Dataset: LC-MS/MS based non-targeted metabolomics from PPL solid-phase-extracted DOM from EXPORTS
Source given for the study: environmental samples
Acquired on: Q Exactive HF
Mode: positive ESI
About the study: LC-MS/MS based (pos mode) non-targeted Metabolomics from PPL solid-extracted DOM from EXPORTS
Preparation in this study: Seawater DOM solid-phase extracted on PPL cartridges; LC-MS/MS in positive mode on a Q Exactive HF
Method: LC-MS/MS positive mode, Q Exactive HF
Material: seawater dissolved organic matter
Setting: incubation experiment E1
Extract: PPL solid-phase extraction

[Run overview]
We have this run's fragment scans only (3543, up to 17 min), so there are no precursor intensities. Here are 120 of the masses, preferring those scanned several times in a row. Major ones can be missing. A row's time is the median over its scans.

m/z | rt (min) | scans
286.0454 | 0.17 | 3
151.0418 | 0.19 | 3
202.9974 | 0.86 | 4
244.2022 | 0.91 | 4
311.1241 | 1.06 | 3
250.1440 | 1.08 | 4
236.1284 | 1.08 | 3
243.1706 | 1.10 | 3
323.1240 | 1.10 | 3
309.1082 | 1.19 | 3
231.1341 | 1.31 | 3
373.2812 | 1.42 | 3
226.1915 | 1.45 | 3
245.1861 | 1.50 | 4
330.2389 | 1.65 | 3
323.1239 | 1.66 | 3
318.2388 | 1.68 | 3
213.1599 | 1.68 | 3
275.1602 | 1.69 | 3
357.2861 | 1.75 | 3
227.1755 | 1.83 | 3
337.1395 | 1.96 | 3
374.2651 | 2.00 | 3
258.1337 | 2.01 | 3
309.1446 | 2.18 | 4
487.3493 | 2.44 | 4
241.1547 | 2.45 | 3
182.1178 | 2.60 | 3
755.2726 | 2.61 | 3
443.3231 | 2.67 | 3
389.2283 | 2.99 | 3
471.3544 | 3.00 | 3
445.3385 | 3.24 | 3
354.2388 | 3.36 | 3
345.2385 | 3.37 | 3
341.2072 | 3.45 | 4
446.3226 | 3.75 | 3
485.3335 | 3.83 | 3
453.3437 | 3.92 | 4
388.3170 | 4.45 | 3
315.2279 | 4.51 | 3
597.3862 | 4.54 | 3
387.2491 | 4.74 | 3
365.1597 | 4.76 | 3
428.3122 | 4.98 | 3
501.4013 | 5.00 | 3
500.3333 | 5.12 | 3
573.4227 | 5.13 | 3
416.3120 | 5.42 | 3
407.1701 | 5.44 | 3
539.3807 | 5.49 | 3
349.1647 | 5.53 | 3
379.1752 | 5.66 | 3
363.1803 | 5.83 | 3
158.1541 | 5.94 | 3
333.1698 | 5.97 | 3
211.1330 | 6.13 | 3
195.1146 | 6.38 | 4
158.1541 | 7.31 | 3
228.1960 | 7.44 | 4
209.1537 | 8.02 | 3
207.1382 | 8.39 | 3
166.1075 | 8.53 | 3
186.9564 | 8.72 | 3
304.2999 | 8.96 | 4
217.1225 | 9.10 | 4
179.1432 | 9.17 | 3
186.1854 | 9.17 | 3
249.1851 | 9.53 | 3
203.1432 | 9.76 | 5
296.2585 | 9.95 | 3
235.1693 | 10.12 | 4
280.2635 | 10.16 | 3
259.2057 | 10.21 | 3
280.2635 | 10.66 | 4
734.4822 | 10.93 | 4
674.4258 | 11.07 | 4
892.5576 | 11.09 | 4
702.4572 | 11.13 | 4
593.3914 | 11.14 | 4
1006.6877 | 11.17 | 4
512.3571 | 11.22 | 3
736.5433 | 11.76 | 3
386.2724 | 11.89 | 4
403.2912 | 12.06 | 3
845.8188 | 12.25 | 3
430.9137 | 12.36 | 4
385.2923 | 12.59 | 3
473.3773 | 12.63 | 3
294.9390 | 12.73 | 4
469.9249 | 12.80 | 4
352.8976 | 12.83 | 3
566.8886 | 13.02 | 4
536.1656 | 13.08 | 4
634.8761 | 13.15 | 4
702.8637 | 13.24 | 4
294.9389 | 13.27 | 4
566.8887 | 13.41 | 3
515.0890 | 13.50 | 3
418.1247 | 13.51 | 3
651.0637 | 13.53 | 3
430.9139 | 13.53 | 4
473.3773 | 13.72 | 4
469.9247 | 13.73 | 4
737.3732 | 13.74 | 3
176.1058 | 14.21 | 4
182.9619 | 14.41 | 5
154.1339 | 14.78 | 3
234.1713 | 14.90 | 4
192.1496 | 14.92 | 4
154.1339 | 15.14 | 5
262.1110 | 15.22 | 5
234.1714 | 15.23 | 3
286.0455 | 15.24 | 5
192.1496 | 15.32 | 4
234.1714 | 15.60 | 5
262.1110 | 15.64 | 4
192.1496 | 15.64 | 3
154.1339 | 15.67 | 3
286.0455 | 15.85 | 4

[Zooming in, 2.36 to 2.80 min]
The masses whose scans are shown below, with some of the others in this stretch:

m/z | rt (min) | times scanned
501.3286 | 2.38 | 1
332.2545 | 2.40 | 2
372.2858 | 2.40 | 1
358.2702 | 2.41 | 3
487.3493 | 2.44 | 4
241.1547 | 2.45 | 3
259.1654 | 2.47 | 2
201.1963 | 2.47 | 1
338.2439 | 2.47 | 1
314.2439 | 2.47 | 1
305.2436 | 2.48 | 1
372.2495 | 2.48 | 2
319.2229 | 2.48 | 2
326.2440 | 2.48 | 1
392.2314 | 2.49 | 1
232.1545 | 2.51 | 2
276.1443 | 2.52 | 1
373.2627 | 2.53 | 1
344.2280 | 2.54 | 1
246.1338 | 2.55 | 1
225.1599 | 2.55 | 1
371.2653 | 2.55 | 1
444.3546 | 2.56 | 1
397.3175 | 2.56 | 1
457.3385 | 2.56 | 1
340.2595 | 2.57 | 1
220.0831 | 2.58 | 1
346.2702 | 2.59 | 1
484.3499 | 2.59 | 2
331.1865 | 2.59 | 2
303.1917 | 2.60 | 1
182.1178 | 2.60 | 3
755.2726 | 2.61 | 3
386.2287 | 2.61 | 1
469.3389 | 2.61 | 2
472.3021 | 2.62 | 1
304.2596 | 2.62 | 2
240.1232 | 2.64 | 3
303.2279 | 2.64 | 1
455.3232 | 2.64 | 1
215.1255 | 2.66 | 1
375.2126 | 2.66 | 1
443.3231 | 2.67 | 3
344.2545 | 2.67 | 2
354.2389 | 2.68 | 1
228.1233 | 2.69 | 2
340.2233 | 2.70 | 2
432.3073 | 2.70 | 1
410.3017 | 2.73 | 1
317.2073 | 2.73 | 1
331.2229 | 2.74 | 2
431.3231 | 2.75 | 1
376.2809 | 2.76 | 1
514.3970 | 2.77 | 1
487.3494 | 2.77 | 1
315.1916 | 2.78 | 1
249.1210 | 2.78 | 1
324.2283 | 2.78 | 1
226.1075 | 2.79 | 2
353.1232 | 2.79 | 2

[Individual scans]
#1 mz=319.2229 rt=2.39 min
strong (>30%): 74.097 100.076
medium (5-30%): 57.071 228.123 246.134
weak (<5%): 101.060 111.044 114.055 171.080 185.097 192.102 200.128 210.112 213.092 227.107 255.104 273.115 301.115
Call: C15H31N2O5+; most likely C15H27NO5 as [M+NH4]+. No structure assigned. This scan alone may not settle the call. Estimated probability 0.75.
Fragment ions:
57.071 = C4H9+
74.097 = C4H12N+
100.076 = C5H10NO+
200.128 = C10H18NO3+
246.134 = C11H20NO5+ (loss of C4H11N)

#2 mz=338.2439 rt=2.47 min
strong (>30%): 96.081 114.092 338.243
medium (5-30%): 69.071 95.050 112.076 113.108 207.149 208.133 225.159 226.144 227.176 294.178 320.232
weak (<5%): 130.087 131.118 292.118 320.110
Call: Small ions: 131.118 C6H15N2O+, 130.087 C6H12NO2+, 114.092 C6H12NO+, 113.108 C6H13N2+, 112.076 C6H10NO+, 96.081 C6H10N+, 95.050 C6H7O+, 69.071 C5H9+.

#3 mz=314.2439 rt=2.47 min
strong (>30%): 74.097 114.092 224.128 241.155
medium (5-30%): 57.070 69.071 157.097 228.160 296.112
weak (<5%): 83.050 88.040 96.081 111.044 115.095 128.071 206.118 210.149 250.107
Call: Tentative composition C16H32N3O3+. Estimated probability 0.55.
Fragment ions:
57.070 = C4H9+
69.071 = C5H9+
74.097 = C4H12N+
83.050 = C5H7O+
96.081 = C6H10N+
114.092 = C6H12NO+
157.097 = C7H13N2O2+
228.160 = C12H22NO3+ (loss of C4H10N2)
241.155 = C12H21N2O3+ (loss of C4H11N)

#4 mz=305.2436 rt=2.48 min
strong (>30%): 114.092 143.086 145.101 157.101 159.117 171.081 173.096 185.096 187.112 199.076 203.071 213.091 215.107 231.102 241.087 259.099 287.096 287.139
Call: Tentative composition C15H33N2O4+. This scan alone may not settle the call.

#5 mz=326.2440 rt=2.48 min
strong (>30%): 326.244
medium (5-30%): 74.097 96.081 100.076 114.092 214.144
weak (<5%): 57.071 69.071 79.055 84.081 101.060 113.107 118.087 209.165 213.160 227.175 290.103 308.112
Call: Composition C17H32N3O3+; not identified further. Estimated probability 0.91.
Fragment ions:
69.071 = C5H9+
74.097 = C4H12N+
96.081 = C6H10N+
100.076 = C5H10NO+
101.060 = C5H9O2+
113.107 = C6H13N2+
114.092 = C6H12NO+
118.087 = C5H12NO2+
213.160 = C11H21N2O2+
214.144 = C11H20NO3+
227.175 = C12H23N2O2+ (loss of C5H9NO)
326.244 = C17H32N3O3+ precursor

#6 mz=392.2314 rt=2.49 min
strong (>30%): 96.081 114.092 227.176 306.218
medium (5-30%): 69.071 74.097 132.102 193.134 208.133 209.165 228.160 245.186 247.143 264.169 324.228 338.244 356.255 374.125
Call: Small ions: 132.102 C6H14NO2+, 114.092 C6H12NO+, 96.081 C6H10N+, 74.097 C4H12N+, 69.071 C5H9+.

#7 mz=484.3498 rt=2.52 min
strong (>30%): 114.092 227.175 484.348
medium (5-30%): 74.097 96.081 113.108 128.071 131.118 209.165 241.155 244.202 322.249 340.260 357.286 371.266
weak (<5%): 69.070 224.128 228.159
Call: Tentative formulas, best first: C24H46N5O5+, score 0.25. Small ions: 131.118 C6H15N2O+, 128.071 C6H10NO2+, 114.092 C6H12NO+, 113.108 C6H13N2+, 96.081 C6H10N+, 74.097 C4H12N+.

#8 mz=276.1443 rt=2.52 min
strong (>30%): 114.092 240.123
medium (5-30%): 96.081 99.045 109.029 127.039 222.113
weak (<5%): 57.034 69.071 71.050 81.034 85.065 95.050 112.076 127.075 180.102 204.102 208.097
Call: C12H22NO6+; most likely C12H21NO6 as [M+H]+. No structure assigned. Estimated probability 0.85.
Fragment ions:
96.081 = C6H10N+
99.045 = C5H7O2+
109.029 = C6H5O2+
114.092 = C6H12NO+
127.039 = C6H7O3+
222.113 = C12H16NO3+ (loss of 3 H2O)
240.123 = C12H18NO4+ (loss of 2 H2O)

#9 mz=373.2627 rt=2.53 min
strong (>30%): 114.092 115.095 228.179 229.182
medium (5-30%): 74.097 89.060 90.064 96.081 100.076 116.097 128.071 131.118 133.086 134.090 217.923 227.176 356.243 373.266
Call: Small ions: 133.086 C6H13O3+, 131.118 C6H15N2O+, 128.071 C6H10NO2+, 114.092 C6H12NO+, 100.076 C5H10NO+, 96.081 C6H10N+, 89.060 C4H9O2+.

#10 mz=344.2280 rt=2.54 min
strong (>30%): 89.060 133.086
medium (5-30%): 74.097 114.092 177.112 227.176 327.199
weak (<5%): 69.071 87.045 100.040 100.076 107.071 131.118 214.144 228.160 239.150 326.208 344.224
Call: Composition C14H34NO8+; not identified further. Estimated probability 1.00. Likely class: Organooxygen compounds.
Fragment ions:
89.060 = C4H9O2+
133.086 = C6H13O3+
177.112 = C8H17O4+

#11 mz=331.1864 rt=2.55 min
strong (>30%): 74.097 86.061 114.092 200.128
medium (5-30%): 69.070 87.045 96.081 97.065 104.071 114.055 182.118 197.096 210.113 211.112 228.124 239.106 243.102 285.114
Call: Tentatively O=C(O)CCCNC(=O)CCCCCC(=O)NCCCC(=O)O or a related isomer (C15H26N2O6, [M+H]+). Estimated probability 0.52. Likely class: Carboxylic acids and derivatives.
Fragment ions:
69.070 = C5H9+
74.097 = C4H12N+
86.061 = C4H8NO+
87.045 = C4H7O2+
96.081 = C6H10N+
97.065 = C6H9O+
104.071 = C4H10NO2+
114.055 = C5H8NO2+
114.092 = C6H12NO+
182.118 = C10H16NO2+
197.096 = C14H13O+
200.128 = C10H18NO3+
210.113 = C11H16NO3+
228.124 = C11H18NO4+

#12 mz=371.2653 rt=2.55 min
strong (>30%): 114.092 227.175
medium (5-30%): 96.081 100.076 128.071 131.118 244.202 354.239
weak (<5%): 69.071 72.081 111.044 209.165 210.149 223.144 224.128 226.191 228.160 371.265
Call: C18H35N4O4+; most likely C18H34N4O4 as [M+H]+. No structure assigned. Estimated probability 0.97. Likely class: Fatty Acyls.
Structure candidates for C18H34N4O4 [M+H]+, most likely first:
NC(=O)CCCCCNC(=O)CCCCCNC(=O)CCCCC(N)=O (in silico), p=0.22
not listed, p=0.78
Fragment ions:
96.081 = C6H10N+
100.076 = C5H10NO+
114.092 = C6H12NO+
128.071 = C6H10NO2+
131.118 = C6H15N2O+
227.175 = C12H23N2O2+
244.202 = C12H26N3O2+
371.265 = C18H35N4O4+ precursor

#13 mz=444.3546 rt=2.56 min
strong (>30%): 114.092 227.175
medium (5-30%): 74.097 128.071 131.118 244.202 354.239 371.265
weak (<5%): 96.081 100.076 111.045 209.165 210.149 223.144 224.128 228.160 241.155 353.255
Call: Small ions: 131.118 C6H15N2O+, 128.071 C6H10NO2+, 114.092 C6H12NO+, 74.097 C4H12N+.

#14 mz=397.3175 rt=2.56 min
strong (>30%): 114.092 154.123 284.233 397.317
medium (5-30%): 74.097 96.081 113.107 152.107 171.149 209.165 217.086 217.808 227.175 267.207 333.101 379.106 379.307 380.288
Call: C21H41N4O3+; most likely C21H40N4O3 as [M+H]+. No structure assigned. Estimated probability 0.89.
Fragment ions:
74.097 = C4H12N+
96.081 = C6H10N+
113.107 = C6H13N2+
114.092 = C6H12NO+
152.107 = C9H14NO+
154.123 = C9H16NO+
171.149 = C9H19N2O+
209.165 = C12H21N2O+
217.086 = C13H13O3+
227.175 = C12H23N2O2+
267.207 = C15H27N2O2+
397.317 = C21H41N4O3+ precursor

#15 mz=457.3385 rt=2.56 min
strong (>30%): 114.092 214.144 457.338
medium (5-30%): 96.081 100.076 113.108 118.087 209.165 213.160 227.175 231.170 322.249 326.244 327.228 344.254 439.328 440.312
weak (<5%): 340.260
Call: C23H45N4O5+; most likely C23H44N4O5 as [M+H]+. No structure assigned. Estimated probability 0.99.
Fragment ions:
96.081 = C6H10N+
100.076 = C5H10NO+
113.108 = C6H13N2+
114.092 = C6H12NO+
118.087 = C5H12NO2+
209.165 = C12H21N2O+
213.160 = C11H21N2O2+
214.144 = C11H20NO3+
227.175 = C12H23N2O2+
231.170 = C11H23N2O3+
340.260 = C18H34N3O3+
440.312 = C23H42N3O5+ (loss of NH3)
457.338 = C23H45N4O5+ precursor

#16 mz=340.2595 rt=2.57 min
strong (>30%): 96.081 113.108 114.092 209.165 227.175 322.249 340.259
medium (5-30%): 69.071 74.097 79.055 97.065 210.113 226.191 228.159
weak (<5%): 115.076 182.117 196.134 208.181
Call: Likely O=C1CCCCCNC(=O)CCCCCNC(=O)CCCCCN1 (C18H33N3O3, [M+H]+). Estimated probability 0.75. Likely class: Lactams.
Structure candidates for C18H33N3O3 [M+H]+, most likely first:
O=C1CCCCCNC(=O)CCCCCNC(=O)CCCCCN1, p=0.75
not listed, p=0.25
Fragment ions:
69.071 = C5H9+
74.097 = C4H12N+
79.055 = C6H7+
96.081 = C6H10N+
97.065 = C6H9O+
113.108 = C6H13N2+
114.092 = C6H12NO+
115.076 = C6H11O2+
182.117 = C10H16NO2+
209.165 = C12H21N2O+
210.113 = C11H16NO3+
226.191 = C12H24N3O+
227.175 = C12H23N2O2+
228.159 = C12H22NO3+
340.259 = C18H34N3O3+ precursor

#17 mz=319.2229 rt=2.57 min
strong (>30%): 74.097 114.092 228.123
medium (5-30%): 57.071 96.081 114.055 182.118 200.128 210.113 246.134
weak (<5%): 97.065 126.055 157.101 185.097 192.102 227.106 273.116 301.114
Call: C15H31N2O5+; most likely C15H27NO5 as [M+NH4]+. No structure assigned. Estimated probability 0.80.
Structure candidates for C15H27NO5 [M+NH4]+, most likely first:
CC(C)(C)OC(=O)CCCC(=O)NCCCCCC(=O)O, p=0.10
not listed, p=0.90
Fragment ions:
57.071 = C4H9+
74.097 = C4H12N+
96.081 = C6H10N+
114.055 = C5H8NO2+
114.092 = C6H12NO+
200.128 = C10H18NO3+
246.134 = C11H20NO5+ (loss of C4H11N)

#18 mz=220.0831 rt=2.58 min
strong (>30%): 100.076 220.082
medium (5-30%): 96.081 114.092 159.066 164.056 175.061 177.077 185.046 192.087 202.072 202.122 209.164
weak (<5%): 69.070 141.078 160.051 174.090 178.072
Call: C9H10N5O2+; most likely C9H9N5O2 as [M+H]+. No structure assigned.

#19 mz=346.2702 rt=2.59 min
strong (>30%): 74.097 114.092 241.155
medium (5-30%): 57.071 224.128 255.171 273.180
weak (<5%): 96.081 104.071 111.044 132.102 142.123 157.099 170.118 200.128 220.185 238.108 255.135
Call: Small ions: 114.092 C6H12NO+, 74.097 C4H12N+.

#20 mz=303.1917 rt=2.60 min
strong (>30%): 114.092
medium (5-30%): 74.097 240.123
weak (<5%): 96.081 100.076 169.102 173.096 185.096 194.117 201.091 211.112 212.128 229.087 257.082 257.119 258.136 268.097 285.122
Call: Tentative composition C14H27N2O5+. This scan alone may not settle the call. Estimated probability 0.68.
Fragment ions:
74.097 = C4H12N+
100.076 = C5H10NO+
114.092 = C6H12NO+
240.123 = C12H18NO4+

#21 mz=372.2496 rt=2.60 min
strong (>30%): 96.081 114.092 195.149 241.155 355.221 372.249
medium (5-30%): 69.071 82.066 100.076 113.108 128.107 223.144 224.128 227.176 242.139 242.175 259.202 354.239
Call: C18H34N3O5+; most likely C18H33N3O5 as [M+H]+. No structure assigned. Estimated probability 0.86.
Fragment ions:
69.071 = C5H9+
82.066 = C5H8N+
96.081 = C6H10N+
100.076 = C5H10NO+
113.108 = C6H13N2+
114.092 = C6H12NO+
128.107 = C7H14NO+
195.149 = C11H19N2O+
223.144 = C12H19N2O2+
224.128 = C12H18NO3+
227.176 = C12H23N2O2+
241.155 = C12H21N2O3+
242.139 = C12H20NO4+
242.175 = C13H24NO3+
259.202 = C13H27N2O3+
372.249 = C18H34N3O5+ precursor

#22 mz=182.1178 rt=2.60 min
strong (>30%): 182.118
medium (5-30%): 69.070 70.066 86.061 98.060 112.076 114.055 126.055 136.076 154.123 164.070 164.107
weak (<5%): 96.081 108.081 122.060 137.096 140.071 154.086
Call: Composition C10H16NO2+; not identified further. Estimated probability 1.00.
Fragment ions:
69.070 = C5H9+
70.066 = C4H8N+
86.061 = C4H8NO+ (loss of C6H8O)
96.081 = C6H10N+ (loss of C4H6O2)
98.060 = C5H8NO+ (loss of C5H8O)
108.081 = C7H10N+ (loss of C3H6O2)
112.076 = C6H10NO+ (loss of C4H6O)
114.055 = C5H8NO2+ (loss of C5H8)
122.060 = C7H8NO+ (loss of C3H8O)
126.055 = C6H8NO2+ (loss of C4H8)
136.076 = C8H10NO+ (loss of C2H6O)
137.096 = C9H13O+ (loss of CH3NO)
140.071 = C7H10NO2+ (loss of C3H6)
154.086 = C8H12NO2+ (loss of C2H4)
154.123 = C9H16NO+ (loss of CO)
164.107 = C10H14NO+ (loss of H2O)
182.118 = C10H16NO2+ precursor

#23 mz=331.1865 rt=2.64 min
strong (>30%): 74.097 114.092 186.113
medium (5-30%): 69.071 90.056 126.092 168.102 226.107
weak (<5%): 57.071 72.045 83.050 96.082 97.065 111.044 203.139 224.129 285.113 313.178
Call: C15H27N2O6+; most likely C15H26N2O6 as [M+H]+. No structure assigned. Estimated probability 0.93.
Structure candidates for C15H26N2O6 [M+H]+, most likely first:
O=C(O)CCCCC(=O)NCCCCCC(=O)NCCC(=O)O (in silico), p=0.19
not listed, p=0.81
Fragment ions:
69.071 = C5H9+
74.097 = C4H12N+
90.056 = C3H8NO2+
114.092 = C6H12NO+
126.092 = C7H12NO+
168.102 = C9H14NO2+
186.113 = C9H16NO3+

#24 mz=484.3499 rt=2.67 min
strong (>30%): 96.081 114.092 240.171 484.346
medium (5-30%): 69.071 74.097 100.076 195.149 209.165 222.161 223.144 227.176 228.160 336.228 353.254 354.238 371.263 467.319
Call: Small ions: 114.092 C6H12NO+, 100.076 C5H10NO+, 96.081 C6H10N+, 74.097 C4H12N+, 69.071 C5H9+.

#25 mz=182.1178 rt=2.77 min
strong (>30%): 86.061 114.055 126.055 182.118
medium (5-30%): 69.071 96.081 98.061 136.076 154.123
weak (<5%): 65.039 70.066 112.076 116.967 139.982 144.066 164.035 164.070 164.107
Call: Composition C10H16NO2+; not identified further. Estimated probability 1.00.
Fragment ions:
69.071 = C5H9+
70.066 = C4H8N+
86.061 = C4H8NO+ (loss of C6H8O)
96.081 = C6H10N+ (loss of C4H6O2)
98.061 = C5H8NO+ (loss of C5H8O)
114.055 = C5H8NO2+ (loss of C5H8)
126.055 = C6H8NO2+ (loss of C4H8)
136.076 = C8H10NO+ (loss of C2H6O)
154.123 = C9H16NO+ (loss of CO)
182.118 = C10H16NO2+ precursor

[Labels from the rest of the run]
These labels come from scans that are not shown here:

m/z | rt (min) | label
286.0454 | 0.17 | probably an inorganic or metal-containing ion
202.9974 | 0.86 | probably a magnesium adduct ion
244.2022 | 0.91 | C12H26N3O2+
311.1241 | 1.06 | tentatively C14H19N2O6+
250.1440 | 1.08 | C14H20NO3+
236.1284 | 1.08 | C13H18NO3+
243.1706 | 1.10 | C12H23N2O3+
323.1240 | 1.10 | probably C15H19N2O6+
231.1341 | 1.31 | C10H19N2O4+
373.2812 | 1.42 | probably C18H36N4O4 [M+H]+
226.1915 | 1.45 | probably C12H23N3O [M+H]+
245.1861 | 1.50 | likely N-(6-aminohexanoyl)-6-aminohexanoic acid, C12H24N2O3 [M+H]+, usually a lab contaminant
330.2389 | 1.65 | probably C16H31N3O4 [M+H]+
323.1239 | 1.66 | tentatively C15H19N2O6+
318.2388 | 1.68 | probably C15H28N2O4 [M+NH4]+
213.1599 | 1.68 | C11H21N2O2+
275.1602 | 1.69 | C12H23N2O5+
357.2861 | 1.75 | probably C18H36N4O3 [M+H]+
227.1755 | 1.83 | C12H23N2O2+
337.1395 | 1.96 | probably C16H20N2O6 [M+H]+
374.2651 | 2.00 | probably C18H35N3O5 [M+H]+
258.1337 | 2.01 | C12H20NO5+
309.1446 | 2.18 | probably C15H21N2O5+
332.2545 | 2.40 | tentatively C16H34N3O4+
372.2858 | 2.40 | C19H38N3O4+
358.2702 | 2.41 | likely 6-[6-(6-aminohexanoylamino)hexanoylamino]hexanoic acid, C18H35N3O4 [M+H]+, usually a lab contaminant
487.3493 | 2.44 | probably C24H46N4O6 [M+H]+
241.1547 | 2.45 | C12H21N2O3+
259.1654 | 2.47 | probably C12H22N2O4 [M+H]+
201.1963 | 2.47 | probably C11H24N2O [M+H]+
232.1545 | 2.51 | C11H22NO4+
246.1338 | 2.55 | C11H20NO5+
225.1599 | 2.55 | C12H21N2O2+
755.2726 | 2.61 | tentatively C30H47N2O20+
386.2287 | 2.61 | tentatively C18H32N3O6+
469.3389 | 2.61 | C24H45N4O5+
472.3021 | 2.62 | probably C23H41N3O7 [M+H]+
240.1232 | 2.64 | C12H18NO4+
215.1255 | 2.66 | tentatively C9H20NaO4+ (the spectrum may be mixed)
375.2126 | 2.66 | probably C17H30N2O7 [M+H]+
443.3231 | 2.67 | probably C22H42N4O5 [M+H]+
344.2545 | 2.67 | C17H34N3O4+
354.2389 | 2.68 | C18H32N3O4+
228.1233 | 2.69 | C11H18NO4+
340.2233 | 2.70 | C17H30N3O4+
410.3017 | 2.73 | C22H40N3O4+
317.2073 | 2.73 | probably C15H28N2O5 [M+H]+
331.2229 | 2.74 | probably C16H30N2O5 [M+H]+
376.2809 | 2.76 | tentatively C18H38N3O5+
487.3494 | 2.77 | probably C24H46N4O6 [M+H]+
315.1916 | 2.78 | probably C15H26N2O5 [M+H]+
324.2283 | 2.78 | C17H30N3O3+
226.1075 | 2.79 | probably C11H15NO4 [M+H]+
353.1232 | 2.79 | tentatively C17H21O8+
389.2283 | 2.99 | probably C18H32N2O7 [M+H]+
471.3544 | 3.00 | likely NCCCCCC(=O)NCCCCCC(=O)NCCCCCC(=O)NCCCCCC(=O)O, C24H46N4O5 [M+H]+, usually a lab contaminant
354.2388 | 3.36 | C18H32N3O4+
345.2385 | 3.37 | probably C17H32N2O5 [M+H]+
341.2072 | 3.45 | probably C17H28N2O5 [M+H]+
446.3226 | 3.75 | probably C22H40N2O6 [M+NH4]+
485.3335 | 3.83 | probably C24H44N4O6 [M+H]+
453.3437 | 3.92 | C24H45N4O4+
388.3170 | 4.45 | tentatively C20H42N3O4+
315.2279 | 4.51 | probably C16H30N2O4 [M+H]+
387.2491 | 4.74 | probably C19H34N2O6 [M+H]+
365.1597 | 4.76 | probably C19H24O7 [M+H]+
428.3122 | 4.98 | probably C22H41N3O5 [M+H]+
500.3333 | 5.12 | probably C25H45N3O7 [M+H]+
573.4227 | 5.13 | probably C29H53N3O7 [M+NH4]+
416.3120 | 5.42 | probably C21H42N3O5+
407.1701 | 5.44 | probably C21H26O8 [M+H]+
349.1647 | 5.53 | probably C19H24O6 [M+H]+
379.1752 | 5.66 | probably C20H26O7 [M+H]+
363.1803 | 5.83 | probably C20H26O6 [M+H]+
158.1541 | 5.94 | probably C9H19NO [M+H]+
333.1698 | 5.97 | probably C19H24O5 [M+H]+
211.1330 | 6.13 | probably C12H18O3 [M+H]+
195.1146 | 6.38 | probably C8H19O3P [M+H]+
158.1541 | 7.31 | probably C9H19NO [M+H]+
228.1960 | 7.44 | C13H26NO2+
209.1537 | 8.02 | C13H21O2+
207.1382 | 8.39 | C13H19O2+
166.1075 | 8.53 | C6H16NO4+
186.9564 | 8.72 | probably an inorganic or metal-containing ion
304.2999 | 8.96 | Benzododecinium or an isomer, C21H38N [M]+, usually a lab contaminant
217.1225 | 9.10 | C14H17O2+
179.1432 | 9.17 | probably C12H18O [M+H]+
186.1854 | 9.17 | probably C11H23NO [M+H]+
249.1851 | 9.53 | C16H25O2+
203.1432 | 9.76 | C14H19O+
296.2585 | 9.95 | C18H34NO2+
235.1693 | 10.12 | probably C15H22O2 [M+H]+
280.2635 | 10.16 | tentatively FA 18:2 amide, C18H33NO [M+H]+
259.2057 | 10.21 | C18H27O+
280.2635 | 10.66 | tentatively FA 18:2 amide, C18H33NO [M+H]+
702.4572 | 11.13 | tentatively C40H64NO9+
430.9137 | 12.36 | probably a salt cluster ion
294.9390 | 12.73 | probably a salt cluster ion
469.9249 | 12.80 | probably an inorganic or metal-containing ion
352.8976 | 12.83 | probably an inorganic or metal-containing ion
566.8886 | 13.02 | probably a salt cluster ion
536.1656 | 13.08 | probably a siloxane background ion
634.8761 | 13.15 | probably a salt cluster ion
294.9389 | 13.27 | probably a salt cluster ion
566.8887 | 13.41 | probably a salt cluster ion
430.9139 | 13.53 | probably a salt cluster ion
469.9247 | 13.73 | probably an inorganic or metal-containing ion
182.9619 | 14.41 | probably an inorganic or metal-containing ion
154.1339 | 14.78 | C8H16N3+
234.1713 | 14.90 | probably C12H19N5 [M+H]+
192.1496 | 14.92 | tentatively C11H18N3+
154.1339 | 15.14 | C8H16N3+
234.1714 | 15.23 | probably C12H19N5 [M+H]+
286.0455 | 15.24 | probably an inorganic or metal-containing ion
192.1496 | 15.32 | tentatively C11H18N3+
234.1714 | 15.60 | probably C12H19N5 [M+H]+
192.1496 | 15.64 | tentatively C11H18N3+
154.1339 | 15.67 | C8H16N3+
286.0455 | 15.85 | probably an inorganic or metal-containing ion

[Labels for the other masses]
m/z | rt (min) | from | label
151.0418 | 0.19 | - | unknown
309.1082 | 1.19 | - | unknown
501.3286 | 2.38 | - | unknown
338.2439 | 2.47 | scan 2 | unknown
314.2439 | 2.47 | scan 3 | tentatively C16H32N3O3+
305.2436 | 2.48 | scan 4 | tentatively C15H33N2O4+
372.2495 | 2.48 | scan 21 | probably C18H33N3O5 [M+H]+
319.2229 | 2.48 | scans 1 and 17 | probably C15H27NO5 [M+NH4]+
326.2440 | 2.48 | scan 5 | C17H32N3O3+
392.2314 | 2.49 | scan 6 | unknown
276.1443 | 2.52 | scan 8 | probably C12H21NO6 [M+H]+
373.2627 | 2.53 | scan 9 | unknown
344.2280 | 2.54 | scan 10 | C14H34NO8+
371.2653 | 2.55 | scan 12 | probably C18H34N4O4 [M+H]+
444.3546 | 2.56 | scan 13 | unknown
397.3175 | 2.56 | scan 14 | probably C21H40N4O3 [M+H]+
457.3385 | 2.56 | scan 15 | probably C23H44N4O5 [M+H]+
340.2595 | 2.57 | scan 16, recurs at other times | likely O=C1CCCCCNC(=O)CCCCCNC(=O)CCCCCN1, C18H33N3O3 [M+H]+, usually a lab contaminant (perhaps background, or a peak's tail)
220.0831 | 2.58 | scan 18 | probably C9H9N5O2 [M+H]+
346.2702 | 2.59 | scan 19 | unknown
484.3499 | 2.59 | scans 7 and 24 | unknown
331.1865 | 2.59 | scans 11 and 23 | tentatively O=C(O)CCCNC(=O)CCCCCC(=O)NCCCC(=O)O or an isomer, C15H26N2O6 [M+H]+
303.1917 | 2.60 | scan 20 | tentatively C14H27N2O5+
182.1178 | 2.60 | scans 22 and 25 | C10H16NO2+
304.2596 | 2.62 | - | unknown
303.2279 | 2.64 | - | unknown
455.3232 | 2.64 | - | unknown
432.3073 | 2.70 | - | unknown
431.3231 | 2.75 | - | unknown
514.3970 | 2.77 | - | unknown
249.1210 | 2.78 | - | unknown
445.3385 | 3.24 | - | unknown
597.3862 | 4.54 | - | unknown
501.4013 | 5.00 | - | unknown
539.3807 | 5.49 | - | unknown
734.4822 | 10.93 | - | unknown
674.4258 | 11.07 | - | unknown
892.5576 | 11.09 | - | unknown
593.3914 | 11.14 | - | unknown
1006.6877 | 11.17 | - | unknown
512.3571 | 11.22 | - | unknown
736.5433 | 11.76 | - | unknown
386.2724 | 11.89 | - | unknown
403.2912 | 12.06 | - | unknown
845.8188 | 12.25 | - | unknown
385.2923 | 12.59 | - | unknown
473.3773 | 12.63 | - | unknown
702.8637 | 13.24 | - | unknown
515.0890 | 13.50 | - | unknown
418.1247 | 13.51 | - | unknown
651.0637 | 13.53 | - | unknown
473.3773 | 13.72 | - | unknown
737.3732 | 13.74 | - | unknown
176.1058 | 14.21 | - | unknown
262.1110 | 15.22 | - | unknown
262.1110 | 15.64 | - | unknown